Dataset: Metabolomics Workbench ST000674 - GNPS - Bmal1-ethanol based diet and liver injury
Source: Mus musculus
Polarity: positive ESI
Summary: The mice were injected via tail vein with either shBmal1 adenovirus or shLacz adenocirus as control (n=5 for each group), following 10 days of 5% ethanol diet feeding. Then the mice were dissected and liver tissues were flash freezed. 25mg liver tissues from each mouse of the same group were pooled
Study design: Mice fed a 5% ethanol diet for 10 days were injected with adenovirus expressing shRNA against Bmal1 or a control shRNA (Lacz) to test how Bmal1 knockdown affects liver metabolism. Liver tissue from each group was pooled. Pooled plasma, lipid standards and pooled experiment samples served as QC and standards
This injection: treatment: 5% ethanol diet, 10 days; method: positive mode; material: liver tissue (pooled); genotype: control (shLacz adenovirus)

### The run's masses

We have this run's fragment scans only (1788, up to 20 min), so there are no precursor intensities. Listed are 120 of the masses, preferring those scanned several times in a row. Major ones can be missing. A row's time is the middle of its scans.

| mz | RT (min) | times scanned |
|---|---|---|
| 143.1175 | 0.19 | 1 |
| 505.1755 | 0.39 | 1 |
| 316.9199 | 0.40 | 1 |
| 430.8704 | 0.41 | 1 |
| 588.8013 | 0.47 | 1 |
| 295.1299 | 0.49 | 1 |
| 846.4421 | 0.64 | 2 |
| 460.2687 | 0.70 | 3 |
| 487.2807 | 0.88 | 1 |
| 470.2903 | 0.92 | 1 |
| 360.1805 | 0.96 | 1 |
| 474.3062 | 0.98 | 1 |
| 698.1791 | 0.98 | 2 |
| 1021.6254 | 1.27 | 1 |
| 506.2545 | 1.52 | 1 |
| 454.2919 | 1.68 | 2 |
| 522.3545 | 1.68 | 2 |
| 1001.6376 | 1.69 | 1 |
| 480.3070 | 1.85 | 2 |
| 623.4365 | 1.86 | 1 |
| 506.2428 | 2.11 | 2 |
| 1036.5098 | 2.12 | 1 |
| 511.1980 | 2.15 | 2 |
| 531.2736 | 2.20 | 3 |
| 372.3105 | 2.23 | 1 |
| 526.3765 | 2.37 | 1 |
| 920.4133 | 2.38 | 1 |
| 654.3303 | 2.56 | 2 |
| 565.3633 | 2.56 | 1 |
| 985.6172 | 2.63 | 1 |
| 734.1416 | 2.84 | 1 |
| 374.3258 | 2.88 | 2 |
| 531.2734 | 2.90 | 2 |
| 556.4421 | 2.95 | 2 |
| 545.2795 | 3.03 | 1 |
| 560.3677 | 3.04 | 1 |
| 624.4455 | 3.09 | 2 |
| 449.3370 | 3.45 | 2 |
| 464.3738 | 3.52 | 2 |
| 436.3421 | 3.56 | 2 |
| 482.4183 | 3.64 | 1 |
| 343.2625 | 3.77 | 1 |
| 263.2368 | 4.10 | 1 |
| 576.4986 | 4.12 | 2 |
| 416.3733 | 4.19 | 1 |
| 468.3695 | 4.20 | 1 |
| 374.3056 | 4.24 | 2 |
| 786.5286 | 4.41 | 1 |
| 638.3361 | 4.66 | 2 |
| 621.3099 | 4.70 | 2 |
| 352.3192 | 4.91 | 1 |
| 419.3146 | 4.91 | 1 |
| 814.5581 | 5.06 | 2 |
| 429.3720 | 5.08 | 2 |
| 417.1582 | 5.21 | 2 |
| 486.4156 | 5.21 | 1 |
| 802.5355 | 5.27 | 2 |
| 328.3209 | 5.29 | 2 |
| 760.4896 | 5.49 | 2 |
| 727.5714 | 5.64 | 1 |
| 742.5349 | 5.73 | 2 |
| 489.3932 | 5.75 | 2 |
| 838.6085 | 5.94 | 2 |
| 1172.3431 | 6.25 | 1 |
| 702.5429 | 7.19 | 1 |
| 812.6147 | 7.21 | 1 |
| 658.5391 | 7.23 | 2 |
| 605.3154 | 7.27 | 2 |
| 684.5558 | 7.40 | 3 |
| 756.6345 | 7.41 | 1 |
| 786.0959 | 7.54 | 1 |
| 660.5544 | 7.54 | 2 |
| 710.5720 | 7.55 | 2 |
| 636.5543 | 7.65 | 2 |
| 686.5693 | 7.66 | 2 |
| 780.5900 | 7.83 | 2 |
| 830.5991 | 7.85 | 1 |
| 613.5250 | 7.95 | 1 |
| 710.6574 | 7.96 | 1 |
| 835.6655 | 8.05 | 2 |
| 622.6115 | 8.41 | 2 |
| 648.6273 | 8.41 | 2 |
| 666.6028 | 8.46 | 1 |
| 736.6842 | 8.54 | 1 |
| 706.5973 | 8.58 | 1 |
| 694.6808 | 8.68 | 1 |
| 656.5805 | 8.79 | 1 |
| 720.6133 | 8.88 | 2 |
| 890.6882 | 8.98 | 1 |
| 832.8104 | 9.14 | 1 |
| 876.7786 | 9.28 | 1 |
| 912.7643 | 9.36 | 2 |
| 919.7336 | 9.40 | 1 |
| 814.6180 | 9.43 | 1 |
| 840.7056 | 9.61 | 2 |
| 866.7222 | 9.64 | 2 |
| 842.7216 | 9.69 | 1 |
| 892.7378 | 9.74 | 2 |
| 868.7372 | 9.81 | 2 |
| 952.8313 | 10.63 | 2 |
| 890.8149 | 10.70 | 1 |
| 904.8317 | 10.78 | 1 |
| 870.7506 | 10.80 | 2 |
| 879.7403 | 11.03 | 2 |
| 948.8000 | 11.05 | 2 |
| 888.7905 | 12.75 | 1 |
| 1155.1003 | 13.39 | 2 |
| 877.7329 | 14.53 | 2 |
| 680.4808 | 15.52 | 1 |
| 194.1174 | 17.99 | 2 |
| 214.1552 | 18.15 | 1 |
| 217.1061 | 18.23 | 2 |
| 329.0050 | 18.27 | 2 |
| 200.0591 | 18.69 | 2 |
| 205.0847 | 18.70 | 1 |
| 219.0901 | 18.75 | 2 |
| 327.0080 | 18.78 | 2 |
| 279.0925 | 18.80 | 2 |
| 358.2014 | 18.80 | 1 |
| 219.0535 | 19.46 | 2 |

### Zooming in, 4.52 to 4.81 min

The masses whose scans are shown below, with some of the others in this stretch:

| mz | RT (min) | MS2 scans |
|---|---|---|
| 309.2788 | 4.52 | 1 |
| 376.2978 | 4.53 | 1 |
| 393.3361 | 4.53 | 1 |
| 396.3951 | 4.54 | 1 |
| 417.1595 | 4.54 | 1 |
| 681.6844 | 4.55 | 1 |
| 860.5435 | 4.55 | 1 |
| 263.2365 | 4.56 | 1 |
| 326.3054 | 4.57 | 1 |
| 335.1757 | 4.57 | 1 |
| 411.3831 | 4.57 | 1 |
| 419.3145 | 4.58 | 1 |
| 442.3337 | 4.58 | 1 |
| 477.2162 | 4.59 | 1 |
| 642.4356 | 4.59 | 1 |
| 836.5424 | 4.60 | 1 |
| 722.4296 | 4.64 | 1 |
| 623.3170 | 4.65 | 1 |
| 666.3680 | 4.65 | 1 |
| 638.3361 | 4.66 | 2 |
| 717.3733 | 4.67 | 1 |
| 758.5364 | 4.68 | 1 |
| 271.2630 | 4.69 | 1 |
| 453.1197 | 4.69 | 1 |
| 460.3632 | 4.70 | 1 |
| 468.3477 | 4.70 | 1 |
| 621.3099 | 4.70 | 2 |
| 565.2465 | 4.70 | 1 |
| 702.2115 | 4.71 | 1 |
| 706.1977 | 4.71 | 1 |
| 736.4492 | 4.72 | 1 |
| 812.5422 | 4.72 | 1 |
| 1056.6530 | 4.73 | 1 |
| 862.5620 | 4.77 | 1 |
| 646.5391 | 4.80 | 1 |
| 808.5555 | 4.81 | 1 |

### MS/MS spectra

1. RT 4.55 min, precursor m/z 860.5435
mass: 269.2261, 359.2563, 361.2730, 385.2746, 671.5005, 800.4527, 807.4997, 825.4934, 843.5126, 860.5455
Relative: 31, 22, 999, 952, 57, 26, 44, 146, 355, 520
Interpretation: Ion formula probably C48H79NO10P+.
Annotated peaks:
  361.2730 C23H37O3+
  385.2746 C25H37O3+
  807.4997 C48H72O8P+ (loss of 2 H2O + NH3)
  843.5126 C48H76O10P+ (loss of NH3)
  860.5455 C48H79NO10P+ precursor

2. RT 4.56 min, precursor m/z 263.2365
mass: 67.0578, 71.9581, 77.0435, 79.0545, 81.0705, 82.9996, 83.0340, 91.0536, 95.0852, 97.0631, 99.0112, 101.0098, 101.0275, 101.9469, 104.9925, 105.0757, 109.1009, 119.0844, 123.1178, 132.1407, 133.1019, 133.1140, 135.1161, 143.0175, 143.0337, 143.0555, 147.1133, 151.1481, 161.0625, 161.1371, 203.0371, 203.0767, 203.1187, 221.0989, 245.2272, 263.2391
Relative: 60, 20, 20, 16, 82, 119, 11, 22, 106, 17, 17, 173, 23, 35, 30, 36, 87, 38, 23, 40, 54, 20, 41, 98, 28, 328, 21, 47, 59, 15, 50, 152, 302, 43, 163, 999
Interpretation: Ion formula probably C18H31O+.

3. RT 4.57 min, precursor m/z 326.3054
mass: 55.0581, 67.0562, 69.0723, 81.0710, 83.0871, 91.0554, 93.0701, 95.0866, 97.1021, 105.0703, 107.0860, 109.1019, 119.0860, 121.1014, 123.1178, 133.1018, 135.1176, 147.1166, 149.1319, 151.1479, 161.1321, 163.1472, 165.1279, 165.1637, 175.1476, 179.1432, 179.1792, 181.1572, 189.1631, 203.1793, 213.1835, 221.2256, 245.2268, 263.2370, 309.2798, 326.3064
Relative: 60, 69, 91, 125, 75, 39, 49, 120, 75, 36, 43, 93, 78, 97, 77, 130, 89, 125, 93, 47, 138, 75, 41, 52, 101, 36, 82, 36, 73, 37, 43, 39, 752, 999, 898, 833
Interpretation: Ion C20H40NO2+, likely [M+NH4]+ of C20H36O2; structure open. Estimated probability 0.78. Likely class: Fatty Acyls.
Annotated peaks:
  81.0710 C6H9+
  93.0701 C7H9+
  95.0866 C7H11+
  97.1021 C7H13+
  107.0860 C8H11+
  109.1019 C8H13+
  119.0860 C9H11+
  121.1014 C9H13+
  123.1178 C9H15+
  133.1018 C10H13+
  135.1176 C10H15+
  147.1166 C11H15+
  149.1319 C11H17+
  151.1479 C11H19+
  161.1321 C12H17+
  163.1472 C12H19+
  165.1279 C11H17O+
  165.1637 C12H21+
  175.1476 C13H19+
  179.1792 C13H23+
  245.2268 C18H29+
  263.2370 C18H31O+
  309.2798 C20H37O2+ (loss of NH3)
  326.3064 C20H40NO2+ precursor

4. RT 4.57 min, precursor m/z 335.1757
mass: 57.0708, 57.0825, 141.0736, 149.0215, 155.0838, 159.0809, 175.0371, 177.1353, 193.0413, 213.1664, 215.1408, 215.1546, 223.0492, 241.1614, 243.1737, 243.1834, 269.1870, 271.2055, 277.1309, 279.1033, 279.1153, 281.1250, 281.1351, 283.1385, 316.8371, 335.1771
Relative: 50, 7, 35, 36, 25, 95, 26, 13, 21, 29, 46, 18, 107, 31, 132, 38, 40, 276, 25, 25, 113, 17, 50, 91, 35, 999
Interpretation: Ion formula probably C19H28O3P+. May be an in-source fragment.

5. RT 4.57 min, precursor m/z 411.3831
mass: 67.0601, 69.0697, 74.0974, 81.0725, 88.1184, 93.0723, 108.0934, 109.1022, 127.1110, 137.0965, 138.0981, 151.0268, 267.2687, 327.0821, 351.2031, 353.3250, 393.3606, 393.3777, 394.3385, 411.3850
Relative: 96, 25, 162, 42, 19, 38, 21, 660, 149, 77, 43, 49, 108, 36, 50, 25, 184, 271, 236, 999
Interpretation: Ion formula C26H51O3+; adduct and structure open. Estimated probability 0.96. Likely class: Fatty Acyls. This scan alone may not settle the call.
Annotated peaks:
  109.1022 C8H13+
  127.1110 C8H15O+
  137.0965 C9H13O+
  267.2687 C18H35O+
  411.3850 C26H51O3+ precursor

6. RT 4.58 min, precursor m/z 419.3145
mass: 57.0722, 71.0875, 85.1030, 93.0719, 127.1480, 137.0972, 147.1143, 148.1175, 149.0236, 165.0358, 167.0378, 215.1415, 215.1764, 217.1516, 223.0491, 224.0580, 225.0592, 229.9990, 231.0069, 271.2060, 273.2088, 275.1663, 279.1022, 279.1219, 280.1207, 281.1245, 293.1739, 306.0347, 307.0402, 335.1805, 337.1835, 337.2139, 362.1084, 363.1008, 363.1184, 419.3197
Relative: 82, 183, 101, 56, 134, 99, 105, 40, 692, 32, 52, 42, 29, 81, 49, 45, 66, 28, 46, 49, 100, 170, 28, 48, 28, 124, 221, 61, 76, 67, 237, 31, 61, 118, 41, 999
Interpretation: Ion C26H43O4+, likely [M+H]+ of C26H42O4; structure open.

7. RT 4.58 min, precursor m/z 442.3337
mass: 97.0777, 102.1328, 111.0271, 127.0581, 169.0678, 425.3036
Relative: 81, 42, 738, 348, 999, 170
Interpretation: Formula candidates: C25H48NO3S+ 0.79. Under C25H48NO3S+: peaks explained: 169.0678 C9H13OS+, 127.0581 C7H11S+, 111.0271 C6H7S+.

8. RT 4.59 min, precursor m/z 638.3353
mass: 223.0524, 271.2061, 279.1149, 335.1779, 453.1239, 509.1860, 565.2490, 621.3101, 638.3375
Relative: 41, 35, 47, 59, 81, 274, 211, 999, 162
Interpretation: Ion formula probably C33H54NO7P2+. Estimated probability 0.59.
Chance of each structure for C33H50O7P2 [M+NH4]+:
  CC(C)(C)c1ccc(OP2OCC3(CO2)COP(=O)(Oc2ccc(C(C)(C)C)cc2C(C)(C)C)OC3)c(C(C)(C)C)c1 (0.39)
  none of these (0.61)
Annotated peaks:
  223.0524 C11H12O3P+
  279.1149 C15H20O3P+
  453.1239 C21H27O7P2+
  509.1860 C25H35O7P2+
  565.2490 C29H43O7P2+ (loss of C4H11N)
  621.3101 C33H51O7P2+ (loss of NH3)
  638.3375 C33H54NO7P2+ precursor

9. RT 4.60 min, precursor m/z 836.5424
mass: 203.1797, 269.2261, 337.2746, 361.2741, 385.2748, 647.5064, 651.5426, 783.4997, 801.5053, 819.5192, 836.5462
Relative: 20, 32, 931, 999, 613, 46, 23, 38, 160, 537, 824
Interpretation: Ion C46H79NO10P+, likely [M+NH4]+ of C46H75O10P; structure open. Estimated probability 0.99. Likely class: Glycerophospholipids.
Annotated peaks:
  337.2746 C21H37O3+
  361.2741 C23H37O3+
  385.2748 C25H37O3+
  801.5053 C46H74O9P+ (loss of H2O + NH3)
  819.5192 C46H76O10P+ (loss of NH3)
  836.5462 C46H79NO10P+ precursor

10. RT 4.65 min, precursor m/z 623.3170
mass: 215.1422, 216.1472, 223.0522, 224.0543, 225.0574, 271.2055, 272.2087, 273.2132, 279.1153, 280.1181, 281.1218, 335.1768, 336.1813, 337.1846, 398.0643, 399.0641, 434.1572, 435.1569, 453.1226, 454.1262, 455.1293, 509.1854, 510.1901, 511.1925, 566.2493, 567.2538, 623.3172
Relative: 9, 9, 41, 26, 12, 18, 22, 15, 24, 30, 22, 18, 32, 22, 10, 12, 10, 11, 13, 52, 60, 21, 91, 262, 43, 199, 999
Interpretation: Ion formula probably C33H51O7P2+. What was isolated is the M+2 isotope of that ion.

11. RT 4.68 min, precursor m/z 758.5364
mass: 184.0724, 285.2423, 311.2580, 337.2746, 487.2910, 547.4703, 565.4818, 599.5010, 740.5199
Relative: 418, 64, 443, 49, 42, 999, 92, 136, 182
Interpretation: Formula candidates: C41H77NO9P+ 0.14.

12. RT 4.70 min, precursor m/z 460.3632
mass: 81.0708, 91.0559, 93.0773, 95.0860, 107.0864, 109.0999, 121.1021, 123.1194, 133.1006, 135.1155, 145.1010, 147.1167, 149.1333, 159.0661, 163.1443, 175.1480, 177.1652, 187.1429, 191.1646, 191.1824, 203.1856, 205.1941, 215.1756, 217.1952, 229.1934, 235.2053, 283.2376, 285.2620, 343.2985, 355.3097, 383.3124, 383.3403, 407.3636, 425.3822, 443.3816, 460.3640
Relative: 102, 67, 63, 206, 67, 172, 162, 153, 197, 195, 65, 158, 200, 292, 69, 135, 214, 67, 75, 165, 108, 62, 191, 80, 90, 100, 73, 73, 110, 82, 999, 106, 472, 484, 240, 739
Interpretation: Low-mass fragments fit 149.1333 C11H17+, 147.1167 C11H15+, 145.1010 C11H13+, 133.1006 C10H13+, 121.1021 C9H13+, 107.0864 C8H11+, 95.0860 C7H11+, 81.0708 C6H9+.

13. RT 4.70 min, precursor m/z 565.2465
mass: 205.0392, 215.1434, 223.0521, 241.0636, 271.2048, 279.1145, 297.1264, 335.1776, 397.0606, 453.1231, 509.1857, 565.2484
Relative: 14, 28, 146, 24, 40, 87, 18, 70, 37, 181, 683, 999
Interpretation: Ion formula probably C29H43O7P2+. Estimated probability 0.58.
Annotated peaks:
  215.1434 C15H19O+
  223.0521 C11H12O3P+
  271.2048 C19H27O+
  279.1145 C15H20O3P+
  397.0606 C17H19O7P2+
  453.1231 C21H27O7P2+
  509.1857 C25H35O7P2+ (loss of C4H8)
  565.2484 C29H43O7P2+ precursor

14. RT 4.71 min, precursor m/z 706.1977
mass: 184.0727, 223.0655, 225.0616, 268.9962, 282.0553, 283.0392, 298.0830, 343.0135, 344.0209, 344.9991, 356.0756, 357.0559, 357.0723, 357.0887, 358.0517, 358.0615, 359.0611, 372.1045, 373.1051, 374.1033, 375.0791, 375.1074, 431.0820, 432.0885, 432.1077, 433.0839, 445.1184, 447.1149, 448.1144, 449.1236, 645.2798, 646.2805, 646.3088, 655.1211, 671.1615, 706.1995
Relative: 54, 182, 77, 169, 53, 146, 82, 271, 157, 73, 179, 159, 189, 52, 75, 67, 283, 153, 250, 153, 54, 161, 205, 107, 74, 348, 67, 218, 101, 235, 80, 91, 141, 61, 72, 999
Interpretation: Formula only (level 4): ion C30H35F3NO15+; adduct uncertain.
Annotated peaks:
  225.0616 C7H13O8+
  298.0830 C18H11F3N+
  357.0887 C24H12F3+
  671.1615 C30H30F3O14+ (loss of H2O + NH3)
  706.1995 C30H35F3NO15+ precursor

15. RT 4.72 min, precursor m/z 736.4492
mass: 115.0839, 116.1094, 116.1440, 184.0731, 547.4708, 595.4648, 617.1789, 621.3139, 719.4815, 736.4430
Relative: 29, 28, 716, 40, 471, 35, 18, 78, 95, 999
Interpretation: Formula candidates: C36H66NO14+ 0.10. Low-mass fragments fit 116.1440 C7H18N+.

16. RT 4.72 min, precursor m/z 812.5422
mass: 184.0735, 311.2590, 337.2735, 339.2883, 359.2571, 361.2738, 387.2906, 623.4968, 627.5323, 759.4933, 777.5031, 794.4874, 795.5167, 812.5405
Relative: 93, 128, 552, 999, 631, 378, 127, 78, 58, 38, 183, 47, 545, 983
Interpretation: Ion formula probably C44H79NO10P+.
Annotated peaks:
  184.0735 C5H15NO4P+
  311.2590 C19H35O3+
  337.2735 C21H37O3+
  339.2883 C21H39O3+
  359.2571 C23H35O3+
  361.2738 C23H37O3+
  387.2906 C25H39O3+
  627.5323 C41H71O4+
  777.5031 C44H74O9P+ (loss of H2O + NH3)
  795.5167 C44H76O10P+ (loss of NH3)
  812.5405 C44H79NO10P+ precursor

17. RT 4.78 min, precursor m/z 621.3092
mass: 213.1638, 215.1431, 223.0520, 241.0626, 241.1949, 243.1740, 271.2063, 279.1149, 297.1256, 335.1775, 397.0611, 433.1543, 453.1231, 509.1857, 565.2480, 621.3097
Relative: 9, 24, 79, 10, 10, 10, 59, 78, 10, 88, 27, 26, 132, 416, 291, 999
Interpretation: Ion C33H51O7P2+, likely [M+H]+ of C33H50O7P2; structure open. Estimated probability 0.94.
Annotated peaks:
  215.1431 C15H19O+
  223.0520 C11H12O3P+
  271.2063 C19H27O+
  279.1149 C15H20O3P+
  397.0611 C17H19O7P2+
  433.1543 C19H31O7P2+
  453.1231 C21H27O7P2+
  509.1857 C25H35O7P2+
  565.2480 C29H43O7P2+ (loss of C4H8)
  621.3097 C33H51O7P2+ precursor

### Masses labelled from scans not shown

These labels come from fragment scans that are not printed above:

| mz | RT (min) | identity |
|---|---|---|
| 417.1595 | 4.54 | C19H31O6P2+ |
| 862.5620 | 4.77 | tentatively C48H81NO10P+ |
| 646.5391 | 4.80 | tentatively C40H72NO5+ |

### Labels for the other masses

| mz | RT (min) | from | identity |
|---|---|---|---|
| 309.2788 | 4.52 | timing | probably [M+H]+ of the molecule that gives 326.3054 (C20H36O2) |
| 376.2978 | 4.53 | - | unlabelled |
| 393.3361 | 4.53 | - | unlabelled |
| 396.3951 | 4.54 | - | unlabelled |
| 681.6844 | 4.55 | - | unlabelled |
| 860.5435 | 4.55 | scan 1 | tentatively C48H79NO10P+ |
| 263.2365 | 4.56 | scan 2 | tentatively C18H31O+ |
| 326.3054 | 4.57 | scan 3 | probably C20H36O2 [M+NH4]+ |
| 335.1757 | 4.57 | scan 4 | tentatively C19H28O3P+ |
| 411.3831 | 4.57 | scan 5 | probably C26H51O3+ |
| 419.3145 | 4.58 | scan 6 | probably C26H42O4 [M+H]+ |
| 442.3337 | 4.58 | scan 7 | unlabelled |
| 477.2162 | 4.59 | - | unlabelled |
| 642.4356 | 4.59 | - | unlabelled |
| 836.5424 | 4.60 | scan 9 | probably C46H75O10P [M+NH4]+ |
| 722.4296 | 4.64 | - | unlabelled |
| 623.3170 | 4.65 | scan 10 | perhaps an isotope peak of C33H51O7P2+ |
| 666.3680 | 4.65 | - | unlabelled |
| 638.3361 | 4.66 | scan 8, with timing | probably [M+NH4]+ of the molecule that gives 621.3099 (C33H50O7P2) |
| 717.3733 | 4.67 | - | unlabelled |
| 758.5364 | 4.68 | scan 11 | unlabelled |
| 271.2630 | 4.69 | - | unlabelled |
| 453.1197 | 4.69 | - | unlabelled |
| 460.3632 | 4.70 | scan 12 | unlabelled |
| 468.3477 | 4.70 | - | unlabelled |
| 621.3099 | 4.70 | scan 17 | probably C33H50O7P2 [M+H]+ |
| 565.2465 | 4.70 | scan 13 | tentatively C29H43O7P2+ |
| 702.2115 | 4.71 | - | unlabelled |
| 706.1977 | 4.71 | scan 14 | C30H35F3NO15+ |
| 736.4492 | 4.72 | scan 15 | unlabelled |
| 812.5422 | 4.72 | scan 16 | tentatively C44H79NO10P+ |
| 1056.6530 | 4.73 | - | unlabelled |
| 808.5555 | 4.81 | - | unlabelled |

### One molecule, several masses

- At 4.57 min, 2 masses probably come from one molecule, C20H36O2: 326.3054 [M+NH4]+ and 309.2788 [M+H]+.
- At 4.70 min, 2 masses probably come from one molecule, C33H50O7P2: 621.3099 [M+H]+ and 638.3361 [M+NH4]+.